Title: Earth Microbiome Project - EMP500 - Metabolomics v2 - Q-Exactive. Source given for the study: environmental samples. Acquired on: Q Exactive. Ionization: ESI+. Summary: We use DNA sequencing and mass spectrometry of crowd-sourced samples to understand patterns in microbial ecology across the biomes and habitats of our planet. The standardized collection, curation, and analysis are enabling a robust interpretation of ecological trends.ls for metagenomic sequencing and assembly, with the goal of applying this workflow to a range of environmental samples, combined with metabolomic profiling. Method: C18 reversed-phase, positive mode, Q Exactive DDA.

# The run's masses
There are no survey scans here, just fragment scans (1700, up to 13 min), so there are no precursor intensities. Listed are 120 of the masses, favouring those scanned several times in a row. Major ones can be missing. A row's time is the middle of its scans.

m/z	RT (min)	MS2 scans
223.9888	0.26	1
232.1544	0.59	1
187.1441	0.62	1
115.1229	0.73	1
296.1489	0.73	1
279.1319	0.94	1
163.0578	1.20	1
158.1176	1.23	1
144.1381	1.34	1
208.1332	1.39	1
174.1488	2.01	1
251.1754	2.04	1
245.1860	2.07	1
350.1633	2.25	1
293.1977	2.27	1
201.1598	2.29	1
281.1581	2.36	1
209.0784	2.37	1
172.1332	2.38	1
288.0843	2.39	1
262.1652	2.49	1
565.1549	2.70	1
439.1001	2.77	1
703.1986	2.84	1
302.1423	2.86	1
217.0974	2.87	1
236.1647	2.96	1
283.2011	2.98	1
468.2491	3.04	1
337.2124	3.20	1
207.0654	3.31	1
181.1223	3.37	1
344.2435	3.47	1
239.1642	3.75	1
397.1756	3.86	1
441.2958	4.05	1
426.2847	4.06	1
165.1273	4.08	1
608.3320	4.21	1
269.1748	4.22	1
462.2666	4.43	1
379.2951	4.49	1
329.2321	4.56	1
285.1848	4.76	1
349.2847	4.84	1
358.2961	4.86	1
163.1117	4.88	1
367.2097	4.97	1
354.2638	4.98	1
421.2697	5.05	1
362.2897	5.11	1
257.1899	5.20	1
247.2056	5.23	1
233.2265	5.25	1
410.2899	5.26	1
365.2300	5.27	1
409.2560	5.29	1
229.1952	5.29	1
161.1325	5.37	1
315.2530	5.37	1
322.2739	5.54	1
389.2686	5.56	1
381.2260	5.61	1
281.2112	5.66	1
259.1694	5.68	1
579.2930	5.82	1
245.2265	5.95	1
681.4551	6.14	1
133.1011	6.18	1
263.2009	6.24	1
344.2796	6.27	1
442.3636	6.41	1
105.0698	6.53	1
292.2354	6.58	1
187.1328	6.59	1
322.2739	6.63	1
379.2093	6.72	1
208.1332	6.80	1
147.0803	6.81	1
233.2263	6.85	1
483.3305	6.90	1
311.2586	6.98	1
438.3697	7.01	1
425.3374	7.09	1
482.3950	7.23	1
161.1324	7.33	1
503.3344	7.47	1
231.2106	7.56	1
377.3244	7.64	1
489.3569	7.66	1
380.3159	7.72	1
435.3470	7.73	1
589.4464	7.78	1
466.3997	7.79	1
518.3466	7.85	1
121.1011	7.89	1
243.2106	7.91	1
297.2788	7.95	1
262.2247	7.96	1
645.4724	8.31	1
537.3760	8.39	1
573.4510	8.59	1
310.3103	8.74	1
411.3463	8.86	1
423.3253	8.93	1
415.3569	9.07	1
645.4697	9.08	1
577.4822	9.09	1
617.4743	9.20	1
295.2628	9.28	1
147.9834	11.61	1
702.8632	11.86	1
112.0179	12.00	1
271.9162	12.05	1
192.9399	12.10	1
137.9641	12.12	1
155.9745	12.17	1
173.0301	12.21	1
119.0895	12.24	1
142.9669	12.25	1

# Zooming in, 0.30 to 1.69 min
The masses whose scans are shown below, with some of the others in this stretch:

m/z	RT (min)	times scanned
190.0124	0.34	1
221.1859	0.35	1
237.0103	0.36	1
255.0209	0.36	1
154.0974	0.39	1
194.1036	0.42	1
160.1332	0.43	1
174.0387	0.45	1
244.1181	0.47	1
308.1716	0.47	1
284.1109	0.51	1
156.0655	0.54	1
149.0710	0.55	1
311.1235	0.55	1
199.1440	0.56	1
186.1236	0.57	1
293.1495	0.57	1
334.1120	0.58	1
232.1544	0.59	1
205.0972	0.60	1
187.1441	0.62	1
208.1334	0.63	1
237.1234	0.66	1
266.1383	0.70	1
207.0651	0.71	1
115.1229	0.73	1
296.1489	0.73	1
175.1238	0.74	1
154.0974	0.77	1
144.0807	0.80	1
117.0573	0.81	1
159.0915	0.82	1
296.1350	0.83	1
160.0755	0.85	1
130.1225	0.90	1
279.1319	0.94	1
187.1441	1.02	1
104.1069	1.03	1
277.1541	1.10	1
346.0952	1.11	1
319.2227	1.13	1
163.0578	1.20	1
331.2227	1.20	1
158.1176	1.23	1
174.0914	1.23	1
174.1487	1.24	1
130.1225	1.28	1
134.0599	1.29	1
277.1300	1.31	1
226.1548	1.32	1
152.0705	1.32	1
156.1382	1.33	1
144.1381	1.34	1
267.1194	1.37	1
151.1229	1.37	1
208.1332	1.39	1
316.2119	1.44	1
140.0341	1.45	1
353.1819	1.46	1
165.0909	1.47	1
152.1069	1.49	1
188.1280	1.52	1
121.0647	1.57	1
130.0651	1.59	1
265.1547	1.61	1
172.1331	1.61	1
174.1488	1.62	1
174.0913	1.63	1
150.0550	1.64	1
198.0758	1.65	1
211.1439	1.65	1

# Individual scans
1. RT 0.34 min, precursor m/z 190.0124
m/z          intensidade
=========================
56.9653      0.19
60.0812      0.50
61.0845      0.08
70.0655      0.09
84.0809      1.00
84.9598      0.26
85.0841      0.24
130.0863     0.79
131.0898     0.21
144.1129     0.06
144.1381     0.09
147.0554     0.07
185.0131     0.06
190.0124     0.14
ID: Tentative composition C5H5KN5O+. Another ion of the same compound would help confirm this. Some main peaks are unassigned, so the spectrum may be mixed.

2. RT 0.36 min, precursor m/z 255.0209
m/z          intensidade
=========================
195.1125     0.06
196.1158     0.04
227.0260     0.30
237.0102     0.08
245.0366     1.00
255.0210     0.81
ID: Likely metal adduct ion. Estimated probability 0.70.

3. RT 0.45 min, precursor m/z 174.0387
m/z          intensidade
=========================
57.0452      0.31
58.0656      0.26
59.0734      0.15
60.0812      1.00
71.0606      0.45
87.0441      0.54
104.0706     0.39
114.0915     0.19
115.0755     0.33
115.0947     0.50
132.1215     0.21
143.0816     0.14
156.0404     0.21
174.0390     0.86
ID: The ion is C5H5N5NaO+. Another ion of the same compound would help confirm this.

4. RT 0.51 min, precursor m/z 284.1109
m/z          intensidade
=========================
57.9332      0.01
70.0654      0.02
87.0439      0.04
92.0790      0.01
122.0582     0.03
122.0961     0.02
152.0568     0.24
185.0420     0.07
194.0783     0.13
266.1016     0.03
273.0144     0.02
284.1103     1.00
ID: Neutral losses: C6H10O5 to 122.0582. Low-mass fragments fit 122.0961 C8H12N+, 87.0439 C4H7O2+, 70.0654 C4H8N+.

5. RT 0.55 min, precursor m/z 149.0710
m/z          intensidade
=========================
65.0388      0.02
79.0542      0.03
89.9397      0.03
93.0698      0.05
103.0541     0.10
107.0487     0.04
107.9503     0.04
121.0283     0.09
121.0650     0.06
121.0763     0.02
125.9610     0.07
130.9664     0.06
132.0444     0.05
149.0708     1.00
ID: Tentative composition C8H9N2O+.

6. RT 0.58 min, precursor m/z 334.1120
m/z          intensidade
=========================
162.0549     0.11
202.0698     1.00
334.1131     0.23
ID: Likely formula C12H17N5O5 ([M+Na]+, ion C12H17N5NaO5+). Estimated probability 0.77.
Annotated peaks:
- 334.1131: precursor
- 202.0698: C7H9N5NaO+ (C5H8O4 lost)
- 162.0549: C9H8NO2+ (C3H9N4NaO3 lost)

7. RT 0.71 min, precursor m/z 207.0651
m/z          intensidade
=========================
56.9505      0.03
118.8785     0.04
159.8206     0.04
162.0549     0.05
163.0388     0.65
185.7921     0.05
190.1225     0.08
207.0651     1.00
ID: Tentative composition C11H11O4+. Estimated probability 0.89.
Annotated peaks:
- 207.0651: precursor
- 163.0388: C9H7O3+ (C2H4O lost)

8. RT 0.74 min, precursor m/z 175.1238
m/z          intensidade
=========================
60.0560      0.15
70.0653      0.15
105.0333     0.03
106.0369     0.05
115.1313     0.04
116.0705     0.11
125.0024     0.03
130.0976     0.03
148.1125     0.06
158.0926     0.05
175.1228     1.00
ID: The ion is C11H15N2+.

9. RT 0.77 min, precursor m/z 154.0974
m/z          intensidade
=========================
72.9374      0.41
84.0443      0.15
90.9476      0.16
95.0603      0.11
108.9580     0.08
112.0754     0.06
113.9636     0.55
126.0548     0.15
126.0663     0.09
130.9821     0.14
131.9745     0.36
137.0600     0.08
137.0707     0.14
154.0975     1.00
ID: Likely formula C7H11N3O ([M+H]+, ion C7H12N3O+).

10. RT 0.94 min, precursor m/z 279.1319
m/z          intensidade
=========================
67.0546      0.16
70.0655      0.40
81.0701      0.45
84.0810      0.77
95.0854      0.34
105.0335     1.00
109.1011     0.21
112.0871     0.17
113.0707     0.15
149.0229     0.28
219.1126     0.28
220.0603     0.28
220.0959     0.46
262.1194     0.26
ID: Low-mass fragments fit 149.0229 C8H5O3+, 113.0707 C5H9N2O+, 112.0871 C5H10N3+, 109.1011 C8H13+, 95.0854 C7H11+, 84.0810 C5H10N+, 81.0701 C6H9+, 70.0655 C4H8N+, 67.0546 C5H7+. Commonly read as 149.0229 (phthalate), 84.0810 (lysine or pipecolate immonium), 70.0655 (proline immonium), though other structures fit.

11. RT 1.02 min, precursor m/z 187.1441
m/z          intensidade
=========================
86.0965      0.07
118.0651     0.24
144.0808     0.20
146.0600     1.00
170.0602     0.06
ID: The ion is C9H19N2O2+. A better scan would help confirm this. Some main peaks are unassigned, so the spectrum may be mixed.

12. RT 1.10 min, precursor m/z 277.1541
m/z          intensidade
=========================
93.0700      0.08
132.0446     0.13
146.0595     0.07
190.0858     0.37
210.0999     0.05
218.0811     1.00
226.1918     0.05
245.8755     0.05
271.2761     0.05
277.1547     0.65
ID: Tentative composition C15H21N2O3+. Estimated probability 0.81.
Annotated peaks:
- 277.1547: precursor
- 218.0811: C12H12NO3+ (C3H9N lost)
- 190.0858: C11H12NO2+ (C4H9NO lost)
- 146.0595: C9H8NO+ (C6H13NO2 lost)
- 132.0446: C8H6NO+ (C7H15NO2 lost)
- 93.0700: C7H9+ (C8H12N2O3 lost)
Ranked candidates for C15H21N2O3 [M]+:
- C[N+](C)(C)CCOC(=O)CC1C(=O)Nc2ccccc21 (in silico), p=0.13
- something else, p=0.87

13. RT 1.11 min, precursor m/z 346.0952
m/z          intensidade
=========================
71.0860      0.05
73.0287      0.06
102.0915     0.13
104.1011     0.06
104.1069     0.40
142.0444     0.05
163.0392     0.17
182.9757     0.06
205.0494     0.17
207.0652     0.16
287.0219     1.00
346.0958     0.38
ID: Formula candidates: C14H20NO7S+, score 0.73; C17H17ClN3O3+, score 0.23. Top candidate: [M+H]+ of C14H19NO7S. If C14H20NO7S+: peaks explained: 287.0219 C11H11O7S+, 207.0652 C11H11O4+, 205.0494 C11H9O4+, 163.0392 C9H7O3+, 104.1069 C5H14NO+, 102.0915 C5H12NO+, 73.0287 C3H5O2+, 71.0860 C5H11+. Neutral losses: C3H9N to 287.0219.

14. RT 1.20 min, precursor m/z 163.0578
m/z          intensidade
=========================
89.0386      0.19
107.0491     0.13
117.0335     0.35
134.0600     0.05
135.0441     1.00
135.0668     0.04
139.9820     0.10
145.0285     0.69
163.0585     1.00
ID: Low-mass fragments fit 89.0386 C7H5+.

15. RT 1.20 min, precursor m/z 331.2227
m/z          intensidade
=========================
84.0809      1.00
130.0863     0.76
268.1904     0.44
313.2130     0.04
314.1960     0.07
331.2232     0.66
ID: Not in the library, but it fragments like Lys-C8:0 (CCCCCCCC(=O)NC(CCCCN)C(=O)O) offset by +58.0055 = +C2H2O2. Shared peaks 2, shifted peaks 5. That gives C16H30N2O5 ([M+H]+). The scaffold is a hypothesis.
Annotated peaks:
- 331.2232: precursor
- 314.1960: C16H28NO5+ (NH3 lost)
- 313.2130: C16H29N2O4+ (H2O lost)
- 268.1904: C15H26NO3+ (CH5NO2 lost)
- 130.0863: C6H12NO2+
- 84.0809: C5H10N+

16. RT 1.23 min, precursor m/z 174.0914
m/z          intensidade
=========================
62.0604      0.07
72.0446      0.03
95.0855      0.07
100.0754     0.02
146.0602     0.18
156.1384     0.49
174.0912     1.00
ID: Tentative composition C11H12NO+.

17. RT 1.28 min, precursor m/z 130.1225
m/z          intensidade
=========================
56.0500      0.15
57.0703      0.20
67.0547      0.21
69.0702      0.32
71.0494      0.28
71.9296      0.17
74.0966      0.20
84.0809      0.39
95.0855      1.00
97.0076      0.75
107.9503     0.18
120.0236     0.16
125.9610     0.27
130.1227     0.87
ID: The ion is C7H16NO+. Estimated probability 0.99.
Annotated peaks:
- 130.1227: precursor
- 95.0855: C7H11+ (H2O + NH3 lost)
- 84.0809: C5H10N+ (C2H6O lost)
- 74.0966: C4H12N+ (C3H4O lost)
- 71.0494: C4H7O+ (C3H9N lost)
- 69.0702: C5H9+ (C2H7NO lost)
- 67.0547: C5H7+
- 57.0703: C4H9+ (C3H7NO lost)
- 56.0500: C3H6N+ (C4H10O lost)

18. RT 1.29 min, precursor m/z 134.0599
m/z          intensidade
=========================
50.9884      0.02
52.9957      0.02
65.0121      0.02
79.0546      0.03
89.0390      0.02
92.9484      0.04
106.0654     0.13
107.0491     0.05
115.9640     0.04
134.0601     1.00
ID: The ion is C8H8NO+. Estimated probability 1.00.
Annotated peaks:
- 134.0601: precursor
- 107.0491: C7H7O+ (HCN lost)
- 106.0654: C7H8N+ (CO lost)
- 89.0390: C7H5+ (CH3NO lost)
- 79.0546: C6H7+ (C2HNO lost)
Ranked candidates for C8H7NO [M+H]+:
- 5-hydroxyindole, Oc1ccc2[nH]ccc2c1, p=0.10
- 1-Benzofuran-5-amine, Nc1ccc2occc2c1, p=0.03
- something else, p=0.87

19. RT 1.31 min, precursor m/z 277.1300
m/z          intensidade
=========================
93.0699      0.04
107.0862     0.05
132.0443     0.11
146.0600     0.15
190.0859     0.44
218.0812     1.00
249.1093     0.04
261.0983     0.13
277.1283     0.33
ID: Formula candidates: C13H17N4O3+, score 0.32.

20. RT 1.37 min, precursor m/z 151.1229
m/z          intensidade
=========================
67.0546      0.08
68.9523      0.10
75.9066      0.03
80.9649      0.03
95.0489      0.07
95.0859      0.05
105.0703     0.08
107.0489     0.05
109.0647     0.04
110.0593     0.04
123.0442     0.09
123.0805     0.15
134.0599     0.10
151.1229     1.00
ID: The ion is C9H15N2+. A better scan would help confirm this.

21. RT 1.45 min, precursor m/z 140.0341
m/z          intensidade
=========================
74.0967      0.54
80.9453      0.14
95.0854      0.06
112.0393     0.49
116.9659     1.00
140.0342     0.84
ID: Likely formula C6H5NO3 ([M+H]+, ion C6H6NO3+).

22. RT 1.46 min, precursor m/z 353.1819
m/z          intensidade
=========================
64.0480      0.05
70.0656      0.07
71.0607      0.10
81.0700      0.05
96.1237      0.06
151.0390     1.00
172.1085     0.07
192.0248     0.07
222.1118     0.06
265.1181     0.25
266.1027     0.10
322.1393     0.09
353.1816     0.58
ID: Tentative composition C16H25N4O5+. Estimated probability 0.53.
Annotated peaks:
- 353.1816: precursor
- 322.1393: C15H20N3O5+ (CH5N lost)
- 266.1027: C13H16NO5+ (C3H9N3 lost)
- 265.1181: C13H17N2O4+ (C3H8N2O lost)
- 222.1118: C12H16NO3+ (C4H9N3O2 lost)
- 172.1085: C7H14N3O2+ (C9H11NO3 lost)
- 151.0390: C8H7O3+
- 81.0700: C6H9+
- 71.0607: C3H7N2+
- 70.0656: C4H8N+

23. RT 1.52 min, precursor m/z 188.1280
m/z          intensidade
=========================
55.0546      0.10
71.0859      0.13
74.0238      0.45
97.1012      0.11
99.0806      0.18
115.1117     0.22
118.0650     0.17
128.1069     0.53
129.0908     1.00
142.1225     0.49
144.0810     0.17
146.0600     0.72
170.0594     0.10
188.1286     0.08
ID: Likely formula C9H17NO3 ([M+H]+, ion C9H18NO3+). Estimated probability 0.98. Class: Carboxylic acids and derivatives.
Annotated peaks:
- 188.1286: precursor
- 142.1225: C8H16NO+ (CH2O2 lost)
- 129.0908: C7H13O2+ (C2H5NO lost)
- 128.1069: C7H14NO+ (C2H4O2 lost)
- 118.0650: C8H8N+
- 115.1117: C7H15O+ (C2H3NO2 lost)
- 99.0806: C6H11O+ (C3H7NO2 lost)
- 97.1012: C7H13+ (C2H5NO3 lost)
- 74.0238: C2H4NO2+ (C7H14O lost)
- 71.0859: C5H11+ (C4H7NO3 lost)
- 55.0546: C4H7+ (C5H11NO3 lost)
Ranked candidates for C9H17NO3 [M+H]+:
- 2-amino-4-oxononanoic acid, CCCCCC(=O)CC(N)C(=O)O, p=0.45
- something else, p=0.55

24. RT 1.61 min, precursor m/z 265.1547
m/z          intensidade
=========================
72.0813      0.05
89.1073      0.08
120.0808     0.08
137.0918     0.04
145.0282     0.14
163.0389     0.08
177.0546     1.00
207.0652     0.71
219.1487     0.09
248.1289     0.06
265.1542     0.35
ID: Likely Feruloylputrescine, COc1cc(C=CC(=O)NCCCCN)ccc1O (C14H20N2O3, [M+H]+). Estimated probability 0.78.
Annotated peaks:
- 265.1542: precursor
- 248.1289: C14H18NO3+ (NH3 lost)
- 219.1487: C13H19N2O+ (CH2O2 lost)
- 177.0546: C10H9O3+ feruloyl acylium
- 163.0389: C9H7O3+ caffeoyl acylium
- 145.0282: C9H5O2+
- 137.0918: C4H13N2O3+ (C10H8 lost)
- 120.0808: C8H10N+ (C6H11NO3 lost)
- 89.1073: C4H13N2+ (*NCCCCN)
- 72.0813: C4H10N+ (*CCCCN)
Ranked candidates for C14H20N2O3 [M+H]+:
- Feruloylputrescine, COc1cc(C=CC(=O)NCCCCN)ccc1O, p=0.78
- COc1ccc(C=CC(=O)NCCCCN)cc1O, p=0.10
- something else, p=0.12

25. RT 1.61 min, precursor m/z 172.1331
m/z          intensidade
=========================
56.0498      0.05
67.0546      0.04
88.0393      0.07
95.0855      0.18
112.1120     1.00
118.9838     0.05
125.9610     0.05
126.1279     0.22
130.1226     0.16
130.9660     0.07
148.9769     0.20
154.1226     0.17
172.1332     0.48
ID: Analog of 1-acetamido-4-methylcyclohexane-1-carboxylic acid (CC(=O)NC1(C(=O)O)CCC(C)CC1); mass difference -27.9949, -CO. (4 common, 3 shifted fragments) Likely C9H17NO2, observed as [M+H]+. The scaffold is a hypothesis.
Annotated peaks:
- 172.1332: precursor
- 154.1226: C9H16NO+ (H2O lost)
- 130.1226: C7H16NO+ (C2H2O lost)
- 126.1279: C8H16N+ (CH2O2 lost)
- 112.1120: C7H14N+ (C2H4O2 lost)
- 95.0855: C7H11+ (C2H7NO2 lost)
- 67.0546: C5H7+ (C4H11NO2 lost)
- 56.0498: C3H6N+ (C6H12O2 lost)

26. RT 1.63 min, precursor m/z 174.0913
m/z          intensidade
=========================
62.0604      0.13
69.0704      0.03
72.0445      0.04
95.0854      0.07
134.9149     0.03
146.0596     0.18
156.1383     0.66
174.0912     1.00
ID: Tentative composition C11H12NO+.

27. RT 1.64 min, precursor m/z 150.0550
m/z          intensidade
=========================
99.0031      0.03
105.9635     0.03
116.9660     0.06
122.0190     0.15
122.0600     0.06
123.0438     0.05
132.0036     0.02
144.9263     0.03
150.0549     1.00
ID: The ion is C8H8NO2+.

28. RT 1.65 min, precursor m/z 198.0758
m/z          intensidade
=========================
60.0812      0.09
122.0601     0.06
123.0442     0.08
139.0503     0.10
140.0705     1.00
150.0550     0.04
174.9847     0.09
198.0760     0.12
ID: Likely formula C9H11NO4 ([M+H]+, ion C9H12NO4+). Estimated probability 0.98.
Annotated peaks:
- 198.0760: precursor
- 150.0550: C8H8NO2+ (CH4O2 lost)
- 140.0705: C7H10NO2+ (C2H2O2 lost)
- 123.0442: C7H7O2+ (C2H5NO2 lost)
- 122.0601: C7H8NO+ (C2H4O3 lost)
Ranked candidates for C9H11NO4 [M+H]+:
- 2-hydroxy-N-(2-hydroxy-4-methoxyphenyl)acetamide, COc1ccc(NC(=O)CO)c(O)c1, p=0.17
- COc1ccc(O)c(NC(=O)CO)c1 (in silico), p=0.03
- something else, p=0.80

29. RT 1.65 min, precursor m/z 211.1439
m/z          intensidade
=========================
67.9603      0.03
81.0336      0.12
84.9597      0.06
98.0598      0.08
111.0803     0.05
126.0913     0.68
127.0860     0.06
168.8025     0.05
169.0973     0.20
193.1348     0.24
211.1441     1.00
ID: Likely formula C11H18N2O2 ([M+H]+, ion C11H19N2O2+). Estimated probability 0.85.
Annotated peaks:
- 211.1441: precursor
- 169.0973: C8H13N2O2+ (C3H6 lost)
- 127.0860: C6H11N2O+ (C5H8O lost)
- 126.0913: C7H12NO+ (C4H7NO lost)
- 111.0803: C7H11O+ (C4H8N2O lost)
- 98.0598: C5H8NO+ (C6H11NO lost)
- 81.0336: C5H5O+ (C6H14N2O lost)
Ranked candidates for C11H18N2O2 [M+H]+:
- 1-[3-(2-oxopyrrolidin-1-yl)propyl]pyrrolidin-2-one, O=C1CCCN1CCCN1CCCC1=O, p=0.43
- 2-methyl-N-[3-(2-oxopyrrolidin-1-yl)propyl]prop-2-enamide, C=C(C)C(=O)NCCCN1CCCC1=O, p=0.04
- something else, p=0.53

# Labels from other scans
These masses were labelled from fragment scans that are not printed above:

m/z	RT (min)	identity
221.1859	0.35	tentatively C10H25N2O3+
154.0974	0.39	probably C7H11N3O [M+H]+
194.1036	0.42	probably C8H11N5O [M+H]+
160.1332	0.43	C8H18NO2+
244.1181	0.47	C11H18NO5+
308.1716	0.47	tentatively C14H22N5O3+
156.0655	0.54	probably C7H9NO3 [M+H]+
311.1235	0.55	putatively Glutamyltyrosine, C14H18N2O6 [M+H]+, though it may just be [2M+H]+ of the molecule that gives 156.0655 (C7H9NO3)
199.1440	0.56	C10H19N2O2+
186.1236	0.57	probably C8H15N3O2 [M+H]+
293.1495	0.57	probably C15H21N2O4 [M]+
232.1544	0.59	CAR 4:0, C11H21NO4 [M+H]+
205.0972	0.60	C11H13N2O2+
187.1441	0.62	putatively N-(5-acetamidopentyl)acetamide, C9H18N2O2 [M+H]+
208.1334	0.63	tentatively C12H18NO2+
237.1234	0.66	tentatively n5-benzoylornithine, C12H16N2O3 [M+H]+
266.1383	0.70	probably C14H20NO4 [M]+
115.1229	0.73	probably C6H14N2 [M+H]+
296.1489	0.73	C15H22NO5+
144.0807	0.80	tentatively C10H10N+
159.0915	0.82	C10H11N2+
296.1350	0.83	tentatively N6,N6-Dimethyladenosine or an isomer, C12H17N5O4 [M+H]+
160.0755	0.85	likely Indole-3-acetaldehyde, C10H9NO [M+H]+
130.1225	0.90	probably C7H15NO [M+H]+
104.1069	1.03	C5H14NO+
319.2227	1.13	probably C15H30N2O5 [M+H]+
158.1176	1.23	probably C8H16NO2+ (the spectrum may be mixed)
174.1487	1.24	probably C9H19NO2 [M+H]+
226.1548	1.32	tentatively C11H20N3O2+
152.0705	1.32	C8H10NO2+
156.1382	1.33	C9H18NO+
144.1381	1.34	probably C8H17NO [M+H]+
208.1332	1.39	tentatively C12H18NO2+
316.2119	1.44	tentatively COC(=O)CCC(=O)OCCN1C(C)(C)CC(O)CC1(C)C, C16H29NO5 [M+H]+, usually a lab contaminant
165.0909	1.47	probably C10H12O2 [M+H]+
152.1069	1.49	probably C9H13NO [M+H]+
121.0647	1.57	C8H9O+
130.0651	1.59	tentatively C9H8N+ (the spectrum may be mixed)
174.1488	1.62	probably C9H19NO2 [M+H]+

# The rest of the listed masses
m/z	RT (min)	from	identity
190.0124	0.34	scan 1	tentatively C5H5KN5O+ (the spectrum may be mixed)
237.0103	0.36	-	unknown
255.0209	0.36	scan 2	probably a metal adduct ion
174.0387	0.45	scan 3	probably C5H5N5NaO+
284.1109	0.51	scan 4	unknown
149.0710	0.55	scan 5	tentatively C8H9N2O+
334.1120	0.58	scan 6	probably C12H17N5O5 [M+Na]+
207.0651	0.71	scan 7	tentatively C11H11O4+
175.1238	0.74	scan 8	probably C11H15N2+
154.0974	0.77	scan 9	probably C7H11N3O [M+H]+
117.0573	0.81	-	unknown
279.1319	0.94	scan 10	unknown
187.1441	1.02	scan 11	probably C9H19N2O2+ (the spectrum may be mixed)
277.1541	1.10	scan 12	tentatively C15H21N2O3+
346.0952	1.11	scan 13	unknown
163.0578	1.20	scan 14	unknown
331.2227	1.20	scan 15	probably C16H30N2O5 [M+H]+
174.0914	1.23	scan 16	tentatively C11H12NO+
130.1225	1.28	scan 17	C7H16NO+
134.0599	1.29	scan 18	C8H8NO+
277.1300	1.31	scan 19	unknown
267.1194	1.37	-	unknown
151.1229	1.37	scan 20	probably C9H15N2+
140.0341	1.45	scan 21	probably C6H5NO3 [M+H]+
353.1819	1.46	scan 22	tentatively C16H25N4O5+
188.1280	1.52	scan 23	probably C9H17NO3 [M+H]+
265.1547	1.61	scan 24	likely Feruloylputrescine, C14H20N2O3 [M+H]+
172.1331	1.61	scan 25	probably C9H17NO2 [M+H]+
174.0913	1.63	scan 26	tentatively C11H12NO+
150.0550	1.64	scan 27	probably C8H8NO2+
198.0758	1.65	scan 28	probably C9H11NO4 [M+H]+
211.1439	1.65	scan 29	probably C11H18N2O2 [M+H]+